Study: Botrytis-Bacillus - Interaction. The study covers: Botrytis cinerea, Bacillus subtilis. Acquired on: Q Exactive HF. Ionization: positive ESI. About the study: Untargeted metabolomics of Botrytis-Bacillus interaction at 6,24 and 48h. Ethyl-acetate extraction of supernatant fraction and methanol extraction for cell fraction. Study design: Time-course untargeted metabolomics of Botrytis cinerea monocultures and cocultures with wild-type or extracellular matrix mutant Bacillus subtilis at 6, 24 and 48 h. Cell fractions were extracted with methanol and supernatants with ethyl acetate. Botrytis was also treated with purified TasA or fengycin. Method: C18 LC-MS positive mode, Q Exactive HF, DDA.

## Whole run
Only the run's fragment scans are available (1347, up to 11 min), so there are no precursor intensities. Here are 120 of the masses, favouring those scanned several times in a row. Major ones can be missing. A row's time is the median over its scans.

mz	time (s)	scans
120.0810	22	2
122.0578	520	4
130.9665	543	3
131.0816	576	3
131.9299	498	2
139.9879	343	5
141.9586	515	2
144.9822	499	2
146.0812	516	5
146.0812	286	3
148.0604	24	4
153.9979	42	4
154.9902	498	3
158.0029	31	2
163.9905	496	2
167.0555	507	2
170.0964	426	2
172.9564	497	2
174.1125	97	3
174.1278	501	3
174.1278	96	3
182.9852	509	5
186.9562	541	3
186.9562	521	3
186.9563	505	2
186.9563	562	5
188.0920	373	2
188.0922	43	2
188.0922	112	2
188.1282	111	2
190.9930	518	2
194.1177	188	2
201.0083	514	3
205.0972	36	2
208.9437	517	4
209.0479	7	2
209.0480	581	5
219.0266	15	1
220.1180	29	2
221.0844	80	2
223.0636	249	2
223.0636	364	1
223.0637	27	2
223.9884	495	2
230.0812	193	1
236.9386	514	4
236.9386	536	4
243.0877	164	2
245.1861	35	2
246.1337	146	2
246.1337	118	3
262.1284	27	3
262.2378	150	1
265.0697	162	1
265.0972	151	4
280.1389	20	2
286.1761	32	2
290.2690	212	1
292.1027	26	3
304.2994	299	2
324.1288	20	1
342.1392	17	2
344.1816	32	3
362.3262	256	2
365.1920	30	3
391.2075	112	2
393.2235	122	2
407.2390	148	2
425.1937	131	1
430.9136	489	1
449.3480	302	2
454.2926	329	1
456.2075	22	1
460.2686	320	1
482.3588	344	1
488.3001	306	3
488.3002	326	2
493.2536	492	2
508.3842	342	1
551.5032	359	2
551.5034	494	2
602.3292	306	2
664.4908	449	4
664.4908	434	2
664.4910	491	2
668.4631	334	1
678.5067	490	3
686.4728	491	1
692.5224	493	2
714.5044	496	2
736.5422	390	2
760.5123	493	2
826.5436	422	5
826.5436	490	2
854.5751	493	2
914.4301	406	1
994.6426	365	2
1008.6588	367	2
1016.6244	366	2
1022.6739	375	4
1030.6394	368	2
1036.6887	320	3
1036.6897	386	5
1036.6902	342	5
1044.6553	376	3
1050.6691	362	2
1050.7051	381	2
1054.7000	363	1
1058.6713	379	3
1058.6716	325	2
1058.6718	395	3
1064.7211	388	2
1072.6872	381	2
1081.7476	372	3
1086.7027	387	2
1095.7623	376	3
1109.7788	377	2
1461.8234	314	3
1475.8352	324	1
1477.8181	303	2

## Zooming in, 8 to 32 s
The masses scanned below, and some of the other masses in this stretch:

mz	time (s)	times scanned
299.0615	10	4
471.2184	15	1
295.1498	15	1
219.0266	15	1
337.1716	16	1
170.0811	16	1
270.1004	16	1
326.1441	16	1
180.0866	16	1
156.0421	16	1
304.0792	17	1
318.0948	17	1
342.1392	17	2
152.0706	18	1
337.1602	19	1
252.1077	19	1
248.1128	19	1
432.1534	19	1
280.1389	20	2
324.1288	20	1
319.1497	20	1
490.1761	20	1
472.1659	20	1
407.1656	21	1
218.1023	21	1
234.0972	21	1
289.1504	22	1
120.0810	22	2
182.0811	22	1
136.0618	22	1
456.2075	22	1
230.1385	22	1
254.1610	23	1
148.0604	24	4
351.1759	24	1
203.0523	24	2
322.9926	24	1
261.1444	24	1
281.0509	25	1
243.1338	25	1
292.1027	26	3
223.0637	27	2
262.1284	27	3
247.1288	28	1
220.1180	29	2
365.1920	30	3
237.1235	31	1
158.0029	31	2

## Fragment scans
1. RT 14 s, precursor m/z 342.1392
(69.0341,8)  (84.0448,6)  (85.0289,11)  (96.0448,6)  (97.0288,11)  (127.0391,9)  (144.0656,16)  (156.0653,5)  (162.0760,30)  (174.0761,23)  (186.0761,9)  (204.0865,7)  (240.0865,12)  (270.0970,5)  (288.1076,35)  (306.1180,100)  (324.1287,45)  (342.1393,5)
C12H24NO10+; most likely C12H23NO10 as [M+H]+. No structure assigned.
Peak assignments:
  69.0341: C4H5O+
  84.0448: C4H6NO+
  85.0289: C4H5O2+
  96.0448: C5H6NO+
  97.0288: C5H5O2+
  127.0391: C6H7O3+
  144.0656: C6H10NO3+ (C6H14O7 lost)
  156.0653: C7H10NO3+
  162.0760: C6H12NO4+ (C6H12O6 lost)
  174.0761: C7H12NO4+ (C5H12O6 lost)
  186.0761: C8H12NO4+
  204.0865: C8H14NO5+ (C4H10O5 lost)
  240.0865: C11H14NO5+
  270.0970: C12H16NO6+
  288.1076: C12H18NO7+ (3 H2O lost)
  306.1180: C12H20NO8+ (2 H2O lost)
  324.1287: C12H22NO9+ (H2O lost)
  342.1393: C12H24NO10+ (precursor)

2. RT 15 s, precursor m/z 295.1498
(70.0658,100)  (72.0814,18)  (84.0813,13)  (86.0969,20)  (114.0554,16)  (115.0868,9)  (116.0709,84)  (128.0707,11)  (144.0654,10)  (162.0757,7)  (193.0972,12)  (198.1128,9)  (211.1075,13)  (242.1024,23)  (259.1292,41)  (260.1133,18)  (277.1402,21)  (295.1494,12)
C11H23N2O7+; most likely C11H22N2O7 as [M+H]+. No structure assigned. Likely class: Carboxylic acids and derivatives.
Structure candidates for C11H22N2O7 [M+H]+, most likely first:
  NCCCC(NCC(=O)C(O)C(O)C(O)CO)C(=O)O 15%
  NC(CCCNCC(=O)C(O)C(O)C(O)CO)C(=O)O (in silico) 12%
  NC(CCCNCC1(O)OCC(O)C(O)C1O)C(=O)O 4%
  other 69%
Peak assignments:
  70.0658: C4H8N+
  72.0814: C4H10N+
  84.0813: C5H10N+
  86.0969: C5H12N+
  114.0554: C5H8NO2+ (C6H15NO5 lost)
  115.0868: C5H11N2O+ (C6H12O6 lost)
  116.0709: C5H10NO2+ (C6H13NO5 lost)
  128.0707: C6H10NO2+ (C5H13NO5 lost)
  144.0654: C6H10NO3+ (C5H13NO4 lost)
  162.0757: C6H12NO4+ (C5H11NO3 lost)
  193.0972: C10H13N2O2+
  198.1128: C10H16NO3+
  211.1075: C10H15N2O3+
  242.1024: C11H16NO5+ (2 H2O + NH3 lost)
  259.1292: C11H19N2O5+ (2 H2O lost)
  260.1133: C11H18NO6+ (H2O + NH3 lost)
  277.1402: C11H21N2O6+ (H2O lost)
  295.1494: C11H23N2O7+ (precursor)

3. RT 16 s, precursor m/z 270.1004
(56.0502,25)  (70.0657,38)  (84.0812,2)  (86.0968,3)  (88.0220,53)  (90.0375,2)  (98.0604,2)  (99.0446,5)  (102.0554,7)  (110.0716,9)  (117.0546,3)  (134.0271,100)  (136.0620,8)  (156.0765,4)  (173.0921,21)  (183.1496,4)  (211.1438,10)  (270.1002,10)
C9H20NO6S+; most likely C9H19NO6S as [M+H]+. No structure assigned. Likely class: Carboxylic acids and derivatives.
Structure candidates for C9H19NO6S [M+H]+, most likely first:
  NC(CCSCC(O)C(O)C(O)CO)C(=O)O (in silico) 18%
  other 82%
Peak assignments:
  56.0502: C3H6N+
  70.0657: C4H8N+
  88.0220: C3H6NS+ (C6H14O6 lost)
  99.0446: C5H7O2+
  102.0554: C4H8NO2+ (C5H12O4S lost)
  134.0271: C4H8NO2S+ (C5H12O4 lost)
  270.1002: C9H20NO6S+ (precursor)

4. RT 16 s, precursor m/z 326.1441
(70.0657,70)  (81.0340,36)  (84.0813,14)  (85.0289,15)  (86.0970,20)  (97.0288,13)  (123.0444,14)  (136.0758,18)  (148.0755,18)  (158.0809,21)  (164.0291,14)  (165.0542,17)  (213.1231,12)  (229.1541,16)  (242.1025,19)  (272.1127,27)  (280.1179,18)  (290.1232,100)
Ion formula probably C12H24NO9+.
Structure candidates for C12H23NO9 [M+H]+, most likely first:
  4-O-Glucopyranosylmoranoline, OCC1NCC(O)C(O)C1OC1OC(CO)C(O)C(O)C1O 14%
  OCC1NCC(O)C(OC2OC(CO)C(O)C(O)C2O)C1O 11%
  NC1(O)COC(CO)C(OC2CC(O)C(O)C(CO)O2)C1O 7%
  NC1C(O)OC(CO)C(OC2CC(O)C(O)C(CO)O2)C1O 4%
  other 64%
Peak assignments:
  70.0657: C4H8N+
  81.0340: C5H5O+
  84.0813: C5H10N+
  85.0289: C4H5O2+
  86.0970: C5H12N+
  97.0288: C5H5O2+
  123.0444: C7H7O2+
  136.0758: C8H10NO+
  148.0755: C9H10NO+
  158.0809: C7H12NO3+ (C5H12O6 lost)
  165.0542: C9H9O3+
  242.1025: C11H16NO5+
  272.1127: C12H18NO6+ (3 H2O lost)
  290.1232: C12H20NO7+ (2 H2O lost)

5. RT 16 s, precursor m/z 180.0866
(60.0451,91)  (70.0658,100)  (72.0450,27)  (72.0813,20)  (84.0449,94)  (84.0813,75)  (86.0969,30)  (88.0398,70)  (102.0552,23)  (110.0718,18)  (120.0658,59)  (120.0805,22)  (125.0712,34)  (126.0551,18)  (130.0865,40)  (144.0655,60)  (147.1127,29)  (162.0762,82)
C6H14NO5+; most likely C6H13NO5 as [M+H]+. No structure assigned.
Structure candidates for C6H13NO5 [M+H]+, most likely first:
  3-amino-3-deoxy-glucopyranose, NC1C(O)C(O)OC(CO)C1O 8%
  4-amino-2,3,5,6-tetrahydroxyhexanal, NC(C(O)CO)C(O)C(O)C=O 4%
  2-amino-3,4,5,6-tetrahydroxyhexanal, NC(C=O)C(O)C(O)C(O)CO 4%
  other 84%
Peak assignments:
  60.0451: C2H6NO+ (C4H8O4 lost)
  70.0658: C4H8N+ (C2H6O5 lost)
  72.0450: C3H6NO+ (C3H8O4 lost)
  72.0813: C4H10N+ (C2H4O5 lost)
  84.0449: C4H6NO+
  84.0813: C5H10N+ (CH4O5 lost)
  88.0398: C3H6NO2+ (C3H8O3 lost)
  102.0552: C4H8NO2+ (C2H6O3 lost)
  120.0658: C4H10NO3+ (C2H4O2 lost)
  126.0551: C6H8NO2+ (3 H2O lost)
  144.0655: C6H10NO3+ (2 H2O lost)
  162.0762: C6H12NO4+ (H2O lost)

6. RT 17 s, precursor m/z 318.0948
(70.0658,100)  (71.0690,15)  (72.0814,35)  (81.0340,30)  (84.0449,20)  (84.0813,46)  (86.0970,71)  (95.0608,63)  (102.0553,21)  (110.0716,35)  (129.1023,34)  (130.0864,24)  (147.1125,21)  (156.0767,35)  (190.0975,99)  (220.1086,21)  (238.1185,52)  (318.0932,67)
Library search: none. No formula scored well. By mass alone: 156.0767 C6H10N3O2+, 130.0864 C6H12NO2+, 129.1023 C6H13N2O+, 110.0716 C5H8N3+, 102.0553 C4H8NO2+, 95.0608 C5H7N2+, 86.0970 C5H12N+, 84.0813 C5H10N+, 84.0449 C4H6NO+, 81.0340 C5H5O+, 72.0814 C4H10N+, 70.0658 C4H8N+. Possible markers: 110.0716 (histidine immonium), 86.0970 (leucine or isoleucine immonium), 84.0813 (lysine or pipecolate immonium).

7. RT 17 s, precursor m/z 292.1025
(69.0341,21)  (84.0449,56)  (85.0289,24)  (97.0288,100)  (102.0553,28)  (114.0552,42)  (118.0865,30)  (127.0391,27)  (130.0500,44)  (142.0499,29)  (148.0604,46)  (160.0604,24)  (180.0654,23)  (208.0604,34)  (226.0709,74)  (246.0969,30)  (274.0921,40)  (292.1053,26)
Ion formula C11H18NO8+; adduct and structure open. Likely class: Carboxylic acids and derivatives.
Peak assignments:
  69.0341: C4H5O+
  84.0449: C4H6NO+
  85.0289: C4H5O2+
  97.0288: C5H5O2+ (C6H13NO6 lost)
  102.0553: C4H8NO2+ (C7H10O6 lost)
  114.0552: C5H8NO2+ (C6H10O6 lost)
  118.0865: C5H12NO2+ (C6H6O6 lost)
  127.0391: C6H7O3+ (C5H11NO5 lost)
  130.0500: C5H8NO3+ (C6H10O5 lost)
  142.0499: C6H8NO3+ (C5H10O5 lost)
  148.0604: C5H10NO4+ (C6H8O4 lost)
  160.0604: C6H10NO4+ (C5H8O4 lost)
  180.0654: C9H10NO3+
  208.0604: C10H10NO4+
  226.0709: C10H12NO5+
  246.0969: C10H16NO6+ (CH2O2 lost)
  274.0921: C11H16NO7+ (H2O lost)
  292.1053: C11H18NO8+ (precursor)

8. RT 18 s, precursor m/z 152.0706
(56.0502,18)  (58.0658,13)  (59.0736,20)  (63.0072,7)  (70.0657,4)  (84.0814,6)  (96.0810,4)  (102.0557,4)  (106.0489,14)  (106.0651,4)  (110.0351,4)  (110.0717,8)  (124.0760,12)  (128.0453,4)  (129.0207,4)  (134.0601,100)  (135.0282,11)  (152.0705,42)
Ion formula C8H10NO2+; adduct and structure open.
Structure candidates, most likely first:
  pyridoxine, Cc1ncc(CO)c(CO)c1O as [M+H-H2O]+ 24%
  2-Amino-3-methylbenzoic acid, Cc1cccc(C(=O)O)c1N as [M+H]+ 10%
  N-Methylanthranilic Acid, CNc1ccccc1C(=O)O as [M+H]+ 4%
  other 62%
Peak assignments:
  56.0502: C3H6N+ (C5H4O2 lost)
  102.0557: C4H8NO2+ (C4H2 lost)
  124.0760: C7H10NO+ (CO lost)
  134.0601: C8H8NO+ (H2O lost)
  152.0705: C8H10NO2+ (precursor)

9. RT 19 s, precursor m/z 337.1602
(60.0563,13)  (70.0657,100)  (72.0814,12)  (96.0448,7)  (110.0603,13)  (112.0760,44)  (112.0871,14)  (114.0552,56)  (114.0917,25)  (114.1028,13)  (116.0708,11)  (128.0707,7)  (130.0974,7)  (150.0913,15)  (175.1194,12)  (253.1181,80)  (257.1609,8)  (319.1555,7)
C13H25N2O8+; most likely C13H24N2O8 as [M+H]+. No structure assigned.
Structure candidates for C13H24N2O8 [M+H]+, most likely first:
  CC(=O)NC(CCCNCC(=O)C(O)C(O)C(O)CO)C(=O)O (in silico) 17%
  other 83%
Peak assignments:
  70.0657: C4H8N+
  72.0814: C4H10N+
  96.0448: C5H6NO+
  110.0603: C6H8NO+
  112.0760: C6H10NO+
  114.0552: C5H8NO2+
  114.0917: C6H12NO+
  116.0708: C5H10NO2+
  128.0707: C6H10NO2+
  150.0913: C9H12NO+
  253.1181: C12H17N2O4+

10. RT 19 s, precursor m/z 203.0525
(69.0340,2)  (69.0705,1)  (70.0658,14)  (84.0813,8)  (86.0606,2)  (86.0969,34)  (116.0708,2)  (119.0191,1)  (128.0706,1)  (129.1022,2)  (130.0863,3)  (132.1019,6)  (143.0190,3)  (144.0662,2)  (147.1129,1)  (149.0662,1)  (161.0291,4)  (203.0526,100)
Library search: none. No formula scored well.

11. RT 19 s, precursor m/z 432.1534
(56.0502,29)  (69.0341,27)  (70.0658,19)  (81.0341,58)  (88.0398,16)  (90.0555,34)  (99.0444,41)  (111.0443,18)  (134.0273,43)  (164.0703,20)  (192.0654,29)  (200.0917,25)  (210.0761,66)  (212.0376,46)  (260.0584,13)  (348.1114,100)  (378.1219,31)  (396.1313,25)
Formula only (level 4): C17H18FN9O4, [M+H]+.
Peak assignments:
  56.0502: C3H6N+
  69.0341: C4H5O+
  70.0658: C4H8N+
  88.0398: C3H6NO2+
  90.0555: C3H8NO2+
  99.0444: C5H7O2+
  111.0443: C6H7O2+
  134.0273: C7H3FN2+•
  200.0917: C9H14NO4+
  210.0761: C10H12NO4+
  260.0584: C11H7FN5O2+ (C6H12N4O2 lost)
  378.1219: C17H13FN9O+ (3 H2O lost)

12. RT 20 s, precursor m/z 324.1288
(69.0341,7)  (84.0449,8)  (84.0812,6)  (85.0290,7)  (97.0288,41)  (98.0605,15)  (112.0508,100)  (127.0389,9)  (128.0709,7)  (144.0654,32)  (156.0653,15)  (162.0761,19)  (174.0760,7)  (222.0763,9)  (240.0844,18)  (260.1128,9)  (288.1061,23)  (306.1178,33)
Appears at about the same time as scan 1, and together they fit one molecule, C12H23NO10, as [M+H]+ there and [M+H-H2O]+ here. The ion is then C12H22NO9+.

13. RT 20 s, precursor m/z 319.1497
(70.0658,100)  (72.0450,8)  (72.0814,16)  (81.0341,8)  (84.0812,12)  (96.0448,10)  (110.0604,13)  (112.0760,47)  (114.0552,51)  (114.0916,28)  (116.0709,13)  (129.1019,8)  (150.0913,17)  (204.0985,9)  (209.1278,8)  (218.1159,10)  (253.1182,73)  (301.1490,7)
Comes out with scan 9, and the two masses fit one molecule, C13H24N2O8, as [M+H]+ there and [M+H-H2O]+ here. That would make the ion C13H23N2O7+.
Peak assignments:
  70.0658: C4H8N+
  72.0450: C3H6NO+
  72.0814: C4H10N+
  81.0341: C5H5O+
  84.0812: C5H10N+
  96.0448: C5H6NO+
  110.0604: C6H8NO+
  112.0760: C6H10NO+
  114.0552: C5H8NO2+
  114.0916: C6H12NO+
  116.0709: C5H10NO2+
  129.1019: C6H13N2O+ (C7H10O6 lost)
  150.0913: C9H12NO+ (C4H11NO6 lost)
  253.1182: C12H17N2O4+

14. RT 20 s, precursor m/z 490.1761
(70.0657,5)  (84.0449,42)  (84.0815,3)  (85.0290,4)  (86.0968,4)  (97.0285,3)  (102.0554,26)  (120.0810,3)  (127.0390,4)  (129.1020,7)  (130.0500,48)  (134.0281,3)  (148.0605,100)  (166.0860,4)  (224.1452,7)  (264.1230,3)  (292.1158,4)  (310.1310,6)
Reads as magnesium adduct ion (MgC17H30N4O11+).

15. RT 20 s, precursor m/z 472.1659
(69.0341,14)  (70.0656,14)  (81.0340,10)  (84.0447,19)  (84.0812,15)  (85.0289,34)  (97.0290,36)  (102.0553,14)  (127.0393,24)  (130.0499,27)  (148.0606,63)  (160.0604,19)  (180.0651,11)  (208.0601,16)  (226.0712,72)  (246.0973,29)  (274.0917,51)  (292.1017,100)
C17H30NO14+; most likely C17H29NO14 as [M+H]+. No structure assigned.
Peak assignments:
  69.0341: C4H5O+
  70.0656: C4H8N+
  81.0340: C5H5O+
  84.0447: C4H6NO+
  84.0812: C5H10N+
  85.0289: C4H5O2+
  97.0290: C5H5O2+
  102.0553: C4H8NO2+
  127.0393: C6H7O3+
  130.0499: C5H8NO3+
  148.0606: C5H10NO4+
  160.0604: C6H10NO4+
  180.0651: C9H10NO3+
  208.0601: C10H10NO4+
  226.0712: C10H12NO5+
  246.0973: C10H16NO6+

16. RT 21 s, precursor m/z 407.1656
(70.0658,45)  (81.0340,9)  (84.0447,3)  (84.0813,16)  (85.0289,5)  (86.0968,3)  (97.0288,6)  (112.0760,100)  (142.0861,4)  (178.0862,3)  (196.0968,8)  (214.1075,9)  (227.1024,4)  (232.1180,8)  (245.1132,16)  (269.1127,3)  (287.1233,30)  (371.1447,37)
C16H27N2O10+; most likely C16H26N2O10 as [M+H]+. No structure assigned.
Structure candidates for C16H26N2O10 [M+H]+, most likely first:
  O=C(O)CCC(NC(=O)C1CCCN1CC1(O)OC(CO)C(O)C1O)C(=O)O (in silico) 10%
  O=C(O)CCC(NC(=O)C1CCCN1CC(=O)C(O)C(O)C(O)CO)C(=O)O (in silico) 6%
  other 84%
Peak assignments:
  70.0658: C4H8N+
  81.0340: C5H5O+
  84.0813: C5H10N+
  85.0289: C4H5O2+
  97.0288: C5H5O2+
  112.0760: C6H10NO+
  196.0968: C10H14NO3+
  214.1075: C10H16NO4+ (C6H11NO6 lost)
  227.1024: C10H15N2O4+ (C6H12O6 lost)
  232.1180: C10H18NO5+ (C6H9NO5 lost)
  245.1132: C10H17N2O5+ (C6H10O5 lost)
  371.1447: C16H23N2O8+ (2 H2O lost)

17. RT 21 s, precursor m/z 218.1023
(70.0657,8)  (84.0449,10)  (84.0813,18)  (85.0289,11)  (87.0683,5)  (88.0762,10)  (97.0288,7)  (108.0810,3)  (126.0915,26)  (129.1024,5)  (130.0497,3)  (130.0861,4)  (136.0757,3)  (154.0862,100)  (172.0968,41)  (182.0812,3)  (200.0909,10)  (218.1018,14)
Level 3: related to the [M+H]+ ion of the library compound, CC(NC(CCC(=O)O)C(=O)O)C(=O)O, with +CH2 -O (-1.9793 Da). So [M+H]+ of C9H15NO5. Treat the relationship as a lead only.
Peak assignments:
  84.0449: C4H6NO+ (C5H10O4 lost)
  85.0289: C4H5O2+ (C5H11NO3 lost)
  88.0762: C4H10NO+ (C5H6O4 lost)
  108.0810: C7H10N+ (C2H6O5 lost)
  126.0915: C7H12NO+ (C2H4O4 lost)
  154.0862: C8H12NO2+ (CH2O2 + H2O lost)
  172.0968: C8H14NO3+ (CH2O2 lost)
  182.0812: C9H12NO3+ (2 H2O lost)
  218.1018: C9H16NO5+ (precursor)

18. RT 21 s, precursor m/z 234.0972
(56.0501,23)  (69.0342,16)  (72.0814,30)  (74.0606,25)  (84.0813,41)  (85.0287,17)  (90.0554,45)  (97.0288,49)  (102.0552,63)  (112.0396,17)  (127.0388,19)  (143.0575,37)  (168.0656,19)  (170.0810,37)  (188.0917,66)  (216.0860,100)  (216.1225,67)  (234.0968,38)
Ion formula C9H16NO6+; adduct and structure open. Likely class: Carboxylic acids and derivatives.
Peak assignments:
  56.0501: C3H6N+ (C6H10O6 lost)
  69.0342: C4H5O+ (C5H11NO5 lost)
  72.0814: C4H10N+ (C5H6O6 lost)
  74.0606: C3H8NO+ (C6H8O5 lost)
  84.0813: C5H10N+ (C4H6O6 lost)
  85.0287: C4H5O2+ (C5H11NO4 lost)
  90.0554: C3H8NO2+ (C6H8O4 lost)
  97.0288: C5H5O2+ (C4H11NO4 lost)
  102.0552: C4H8NO2+ (C5H8O4 lost)
  112.0396: C5H6NO2+ (C4H10O4 lost)
  127.0388: C6H7O3+ (C3H9NO3 lost)
  168.0656: C8H10NO3+
  170.0810: C8H12NO3+ (CH2O2 + H2O lost)
  188.0917: C8H14NO4+ (CH2O2 lost)
  234.0968: C9H16NO6+ (precursor)

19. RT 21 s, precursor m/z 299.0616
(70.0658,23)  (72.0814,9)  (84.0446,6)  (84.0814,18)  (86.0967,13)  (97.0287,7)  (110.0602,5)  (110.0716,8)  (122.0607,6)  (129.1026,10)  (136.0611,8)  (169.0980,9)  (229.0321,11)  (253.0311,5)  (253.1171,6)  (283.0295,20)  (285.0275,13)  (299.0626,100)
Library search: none. No formula scored well. By mass alone: 110.0716 C5H8N3+, 97.0287 C5H5O2+, 86.0967 C5H12N+, 84.0814 C5H10N+, 84.0446 C4H6NO+, 72.0814 C4H10N+, 70.0658 C4H8N+. Possible markers: 110.0716 (histidine immonium), 86.0967 (leucine or isoleucine immonium), 84.0814 (lysine or pipecolate immonium).

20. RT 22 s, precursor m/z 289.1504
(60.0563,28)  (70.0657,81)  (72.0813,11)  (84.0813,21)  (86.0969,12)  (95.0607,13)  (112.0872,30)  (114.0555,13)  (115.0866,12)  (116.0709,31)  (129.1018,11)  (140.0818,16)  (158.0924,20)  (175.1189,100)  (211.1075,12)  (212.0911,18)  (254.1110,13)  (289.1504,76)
Ion formula probably C11H21N4O5+. Likely class: Carboxylic acids and derivatives.
Peak assignments:
  70.0657: C4H8N+
  72.0813: C4H10N+
  84.0813: C5H10N+
  86.0969: C5H12N+
  95.0607: C5H7N2+ (C6H14N2O5 lost)
  112.0872: C5H10N3+ (C6H11NO5 lost)
  114.0555: C5H8NO2+ (C6H13N3O3 lost)
  115.0866: C5H11N2O+ (C6H10N2O4 lost)
  116.0709: C5H10NO2+ (C6H11N3O3 lost)
  129.1018: C6H13N2O+ (C5H8N2O4 lost)
  140.0818: C6H10N3O+ (C5H11NO4 lost)
  158.0924: C6H12N3O2+ (C5H9NO3 lost)
  175.1189: C6H15N4O2+ (C5H6O3 lost)
  211.1075: C10H15N2O3+ (CH6N2O2 lost)
  212.0911: C8H12N4O3+•
  289.1504: C11H21N4O5+ (precursor)

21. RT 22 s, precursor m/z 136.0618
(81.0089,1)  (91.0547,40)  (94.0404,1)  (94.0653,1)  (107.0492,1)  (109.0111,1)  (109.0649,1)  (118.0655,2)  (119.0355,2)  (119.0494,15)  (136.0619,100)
Ion formula C5H6N5+; adduct and structure open.

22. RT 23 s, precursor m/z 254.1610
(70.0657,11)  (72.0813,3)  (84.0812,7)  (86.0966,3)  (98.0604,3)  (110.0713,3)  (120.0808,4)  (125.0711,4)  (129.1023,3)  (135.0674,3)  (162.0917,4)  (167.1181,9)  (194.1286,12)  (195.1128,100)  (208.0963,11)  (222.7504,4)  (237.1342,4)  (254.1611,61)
Ion formula C11H20N5O2+; adduct and structure open. Likely class: Carboxylic acids and derivatives.
Peak assignments:
  70.0657: C4H8N+ (C7H12N4O2 lost)
  84.0812: C5H10N+ (C6H10N4O2 lost)
  125.0711: C6H9N2O+ (C5H11N3O lost)
  167.1181: C9H15N2O+ (C2H5N3O lost)
  194.1286: C10H16N3O+ (CH4N2O lost)
  195.1128: C10H15N2O2+ (CH5N3 lost)
  208.0963: C9H12N4O2+•
  237.1342: C11H17N4O2+ (NH3 lost)
  254.1611: C11H20N5O2+ (precursor)

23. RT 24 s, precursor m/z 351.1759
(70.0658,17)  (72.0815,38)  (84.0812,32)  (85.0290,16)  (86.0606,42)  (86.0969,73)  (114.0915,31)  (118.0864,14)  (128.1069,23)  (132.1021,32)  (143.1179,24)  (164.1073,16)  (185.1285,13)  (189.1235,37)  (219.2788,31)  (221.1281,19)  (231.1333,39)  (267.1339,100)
C14H27N2O8+; most likely C14H26N2O8 as [M+H]+. No structure assigned. Likely class: Carboxylic acids and derivatives. This scan alone may not settle the call.
Peak assignments:
  70.0658: C4H8N+
  72.0815: C4H10N+
  84.0812: C5H10N+
  85.0290: C4H5O2+
  86.0606: C4H8NO+
  86.0969: C5H12N+
  114.0915: C6H12NO+
  118.0864: C5H12NO2+
  128.1069: C7H14NO+
  132.1021: C6H14NO2+
  143.1179: C7H15N2O+
  164.1073: C10H14NO+
  185.1285: C9H17N2O2+ (C5H10O6 lost)
  189.1235: C8H17N2O3+ (C6H10O5 lost)
  221.1281: C12H17N2O2+
  267.1339: C13H19N2O4+

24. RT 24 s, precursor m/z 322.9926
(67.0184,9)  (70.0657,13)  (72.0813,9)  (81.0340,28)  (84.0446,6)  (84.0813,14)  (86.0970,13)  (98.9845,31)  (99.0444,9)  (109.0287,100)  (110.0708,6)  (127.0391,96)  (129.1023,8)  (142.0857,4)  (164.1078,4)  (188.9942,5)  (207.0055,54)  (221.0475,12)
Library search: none. No formula scored well. By mass alone: 109.0287 C6H5O2+, 99.0444 C5H7O2+, 86.0970 C5H12N+, 84.0813 C5H10N+, 84.0446 C4H6NO+, 81.0340 C5H5O+, 72.0813 C4H10N+, 70.0657 C4H8N+, 67.0184 C4H3O+.

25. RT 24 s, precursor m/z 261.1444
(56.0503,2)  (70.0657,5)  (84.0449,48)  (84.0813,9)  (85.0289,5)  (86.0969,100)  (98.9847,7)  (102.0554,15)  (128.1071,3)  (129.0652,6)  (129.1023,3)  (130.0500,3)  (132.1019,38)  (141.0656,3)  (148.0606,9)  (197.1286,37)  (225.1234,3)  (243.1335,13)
C11H21N2O5+; most likely C11H20N2O5 as [M+H]+. No structure assigned. Likely class: Carboxylic acids and derivatives.
Structure candidates for C11H20N2O5 [M+H]+, most likely first:
  Glu-Leu, CC(C)CC(NC(=O)C(N)CCC(=O)O)C(=O)O 19%
  glutamylisoleucine, CCC(C)C(NC(=O)C(N)CCC(=O)O)C(=O)O 10%
  other 71%
Peak assignments:
  70.0657: C4H8N+ (C7H13NO5 lost)
  84.0449: C4H6NO+ (C7H15NO4 lost)
  84.0813: C5H10N+ (C6H11NO5 lost)
  85.0289: C4H5O2+ (C7H16N2O3 lost)
  86.0969: C5H12N+ (C6H9NO5 lost)
  102.0554: C4H8NO2+ (C7H13NO3 lost)
  129.0652: C5H9N2O2+ (C6H12O3 lost)
  132.1019: C6H14NO2+ (C5H7NO3 lost)
  148.0606: C5H10NO4+ (C6H11NO lost)
  197.1286: C10H17N2O2+ (CH2O2 + H2O lost)
  243.1335: C11H19N2O4+ (H2O lost)

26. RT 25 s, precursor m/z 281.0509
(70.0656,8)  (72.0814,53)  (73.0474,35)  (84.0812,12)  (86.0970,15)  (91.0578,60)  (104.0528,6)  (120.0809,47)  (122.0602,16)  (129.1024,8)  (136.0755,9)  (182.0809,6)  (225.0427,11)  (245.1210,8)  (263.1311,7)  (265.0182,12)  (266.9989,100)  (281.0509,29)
Reads as metal adduct ion. This scan alone may not settle the call.

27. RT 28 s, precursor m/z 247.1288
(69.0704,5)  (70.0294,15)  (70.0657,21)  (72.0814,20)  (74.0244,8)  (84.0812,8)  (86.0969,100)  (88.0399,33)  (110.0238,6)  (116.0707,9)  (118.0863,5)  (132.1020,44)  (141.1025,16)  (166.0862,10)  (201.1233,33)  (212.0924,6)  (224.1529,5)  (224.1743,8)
C10H19N2O5+; most likely C10H18N2O5 as [M+H]+. No structure assigned.
Structure candidates for C10H18N2O5 [M+H]+, most likely first:
  beta-Aspartylleucine, CC(C)CC(NC(=O)CC(N)C(=O)O)C(=O)O 43%
  Asp-Ile, CCC(C)C(NC(=O)C(N)CC(=O)O)C(=O)O 3%
  other 54%
Peak assignments:
  69.0704: C5H9+ (C5H10N2O5 lost)
  70.0294: C3H4NO+ (C7H15NO4 lost)
  70.0657: C4H8N+ (C6H11NO5 lost)
  72.0814: C4H10N+ (C6H9NO5 lost)
  74.0244: C2H4NO2+ (C8H15NO3 lost)
  84.0812: C5H10N+ (C5H9NO5 lost)
  86.0969: C5H12N+ (C5H7NO5 lost)
  88.0399: C3H6NO2+ (C7H13NO3 lost)
  110.0238: C5H4NO2+
  116.0707: C5H10NO2+ (C5H9NO3 lost)
  118.0863: C5H12NO2+ (C5H7NO3 lost)
  132.1020: C6H14NO2+ (C4H5NO3 lost)
  141.1025: C7H13N2O+ (C3H6O4 lost)
  166.0862: C9H12NO2+
  201.1233: C9H17N2O3+ (CH2O2 lost)
  212.0924: C10H14NO4+ (H2O + NH3 lost)

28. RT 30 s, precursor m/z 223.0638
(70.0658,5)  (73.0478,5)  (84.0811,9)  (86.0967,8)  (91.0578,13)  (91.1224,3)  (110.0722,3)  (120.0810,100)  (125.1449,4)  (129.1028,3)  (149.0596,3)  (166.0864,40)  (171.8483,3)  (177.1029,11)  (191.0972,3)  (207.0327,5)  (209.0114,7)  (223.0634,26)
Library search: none. No formula scored well. By mass alone: 120.0810 C8H10N+, 84.0811 C5H10N+, 70.0658 C4H8N+. Possible markers: 120.0810 (phenylalanine immonium).

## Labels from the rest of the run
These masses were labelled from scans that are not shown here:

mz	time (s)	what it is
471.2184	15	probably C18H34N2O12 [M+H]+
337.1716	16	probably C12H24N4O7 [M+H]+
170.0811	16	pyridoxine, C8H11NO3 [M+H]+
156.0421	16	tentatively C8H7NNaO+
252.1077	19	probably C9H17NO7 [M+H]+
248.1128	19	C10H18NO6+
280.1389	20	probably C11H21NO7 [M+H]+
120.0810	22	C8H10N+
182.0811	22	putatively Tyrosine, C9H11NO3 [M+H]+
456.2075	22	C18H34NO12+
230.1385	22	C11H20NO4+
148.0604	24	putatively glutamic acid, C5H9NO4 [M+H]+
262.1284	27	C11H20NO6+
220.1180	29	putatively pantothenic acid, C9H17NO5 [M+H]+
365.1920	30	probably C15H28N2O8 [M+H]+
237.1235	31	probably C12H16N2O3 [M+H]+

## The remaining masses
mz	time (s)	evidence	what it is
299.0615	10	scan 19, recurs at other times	no label (perhaps background, or a peak's tail)
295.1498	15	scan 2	probably C11H22N2O7 [M+H]+
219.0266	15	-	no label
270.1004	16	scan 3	probably C9H19NO6S [M+H]+
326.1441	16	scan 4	tentatively C12H24NO9+
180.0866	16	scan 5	probably C6H13NO5 [M+H]+
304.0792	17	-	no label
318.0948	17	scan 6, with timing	probably [M+K]+ of the molecule that gives 280.1389 (C11H21NO7)
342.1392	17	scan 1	probably C12H23NO10 [M+H]+
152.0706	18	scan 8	C8H10NO2+
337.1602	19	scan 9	probably C13H24N2O8 [M+H]+
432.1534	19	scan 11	probably C17H18FN9O4 [M+H]+
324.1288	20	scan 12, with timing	probably [M+H-H2O]+ of the molecule that gives 342.1392 (C12H23NO10)
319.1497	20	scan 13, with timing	probably [M+H-H2O]+ of the molecule that gives 337.1602 (C13H24N2O8)
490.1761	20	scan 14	probably a magnesium adduct ion
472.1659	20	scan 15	probably C17H29NO14 [M+H]+
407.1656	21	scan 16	probably C16H26N2O10 [M+H]+
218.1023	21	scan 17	probably C9H15NO5 [M+H]+
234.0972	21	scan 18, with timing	probably [M+H-H2O]+ of the molecule that gives 252.1077 (C9H17NO7)
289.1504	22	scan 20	tentatively C11H21N4O5+
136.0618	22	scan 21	probably C5H6N5+
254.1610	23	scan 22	C11H20N5O2+
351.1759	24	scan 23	probably C14H26N2O8 [M+H]+
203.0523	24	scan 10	no label
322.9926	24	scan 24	no label
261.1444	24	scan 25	probably C11H20N2O5 [M+H]+
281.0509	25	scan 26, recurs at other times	probably a metal adduct ion (perhaps background, or a peak's tail)
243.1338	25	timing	probably [M+H-H2O]+ of the molecule that gives 261.1444 (C11H20N2O5)
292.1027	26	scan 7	C11H18NO8+
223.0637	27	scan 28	no label
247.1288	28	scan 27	probably C10H18N2O5 [M+H]+
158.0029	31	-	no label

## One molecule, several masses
- At 17 s, 2 masses probably come from one molecule, C12H23NO10: 342.1392 [M+H]+ and 324.1288 [M+H-H2O]+.
- At 19 s, 2 masses probably come from one molecule, C13H24N2O8: 337.1602 [M+H]+ and 319.1497 [M+H-H2O]+.
- At 19 s, 2 masses probably come from one molecule, C9H17NO7: 252.1077 [M+H]+ and 234.0972 [M+H-H2O]+.
- At 20 s, 2 masses probably come from one molecule, C11H21NO7: 280.1389 [M+H]+ and 318.0948 [M+K]+.
- At 24 s, 2 masses probably come from one molecule, C11H20N2O5: 261.1444 [M+H]+ and 243.1338 [M+H-H2O]+.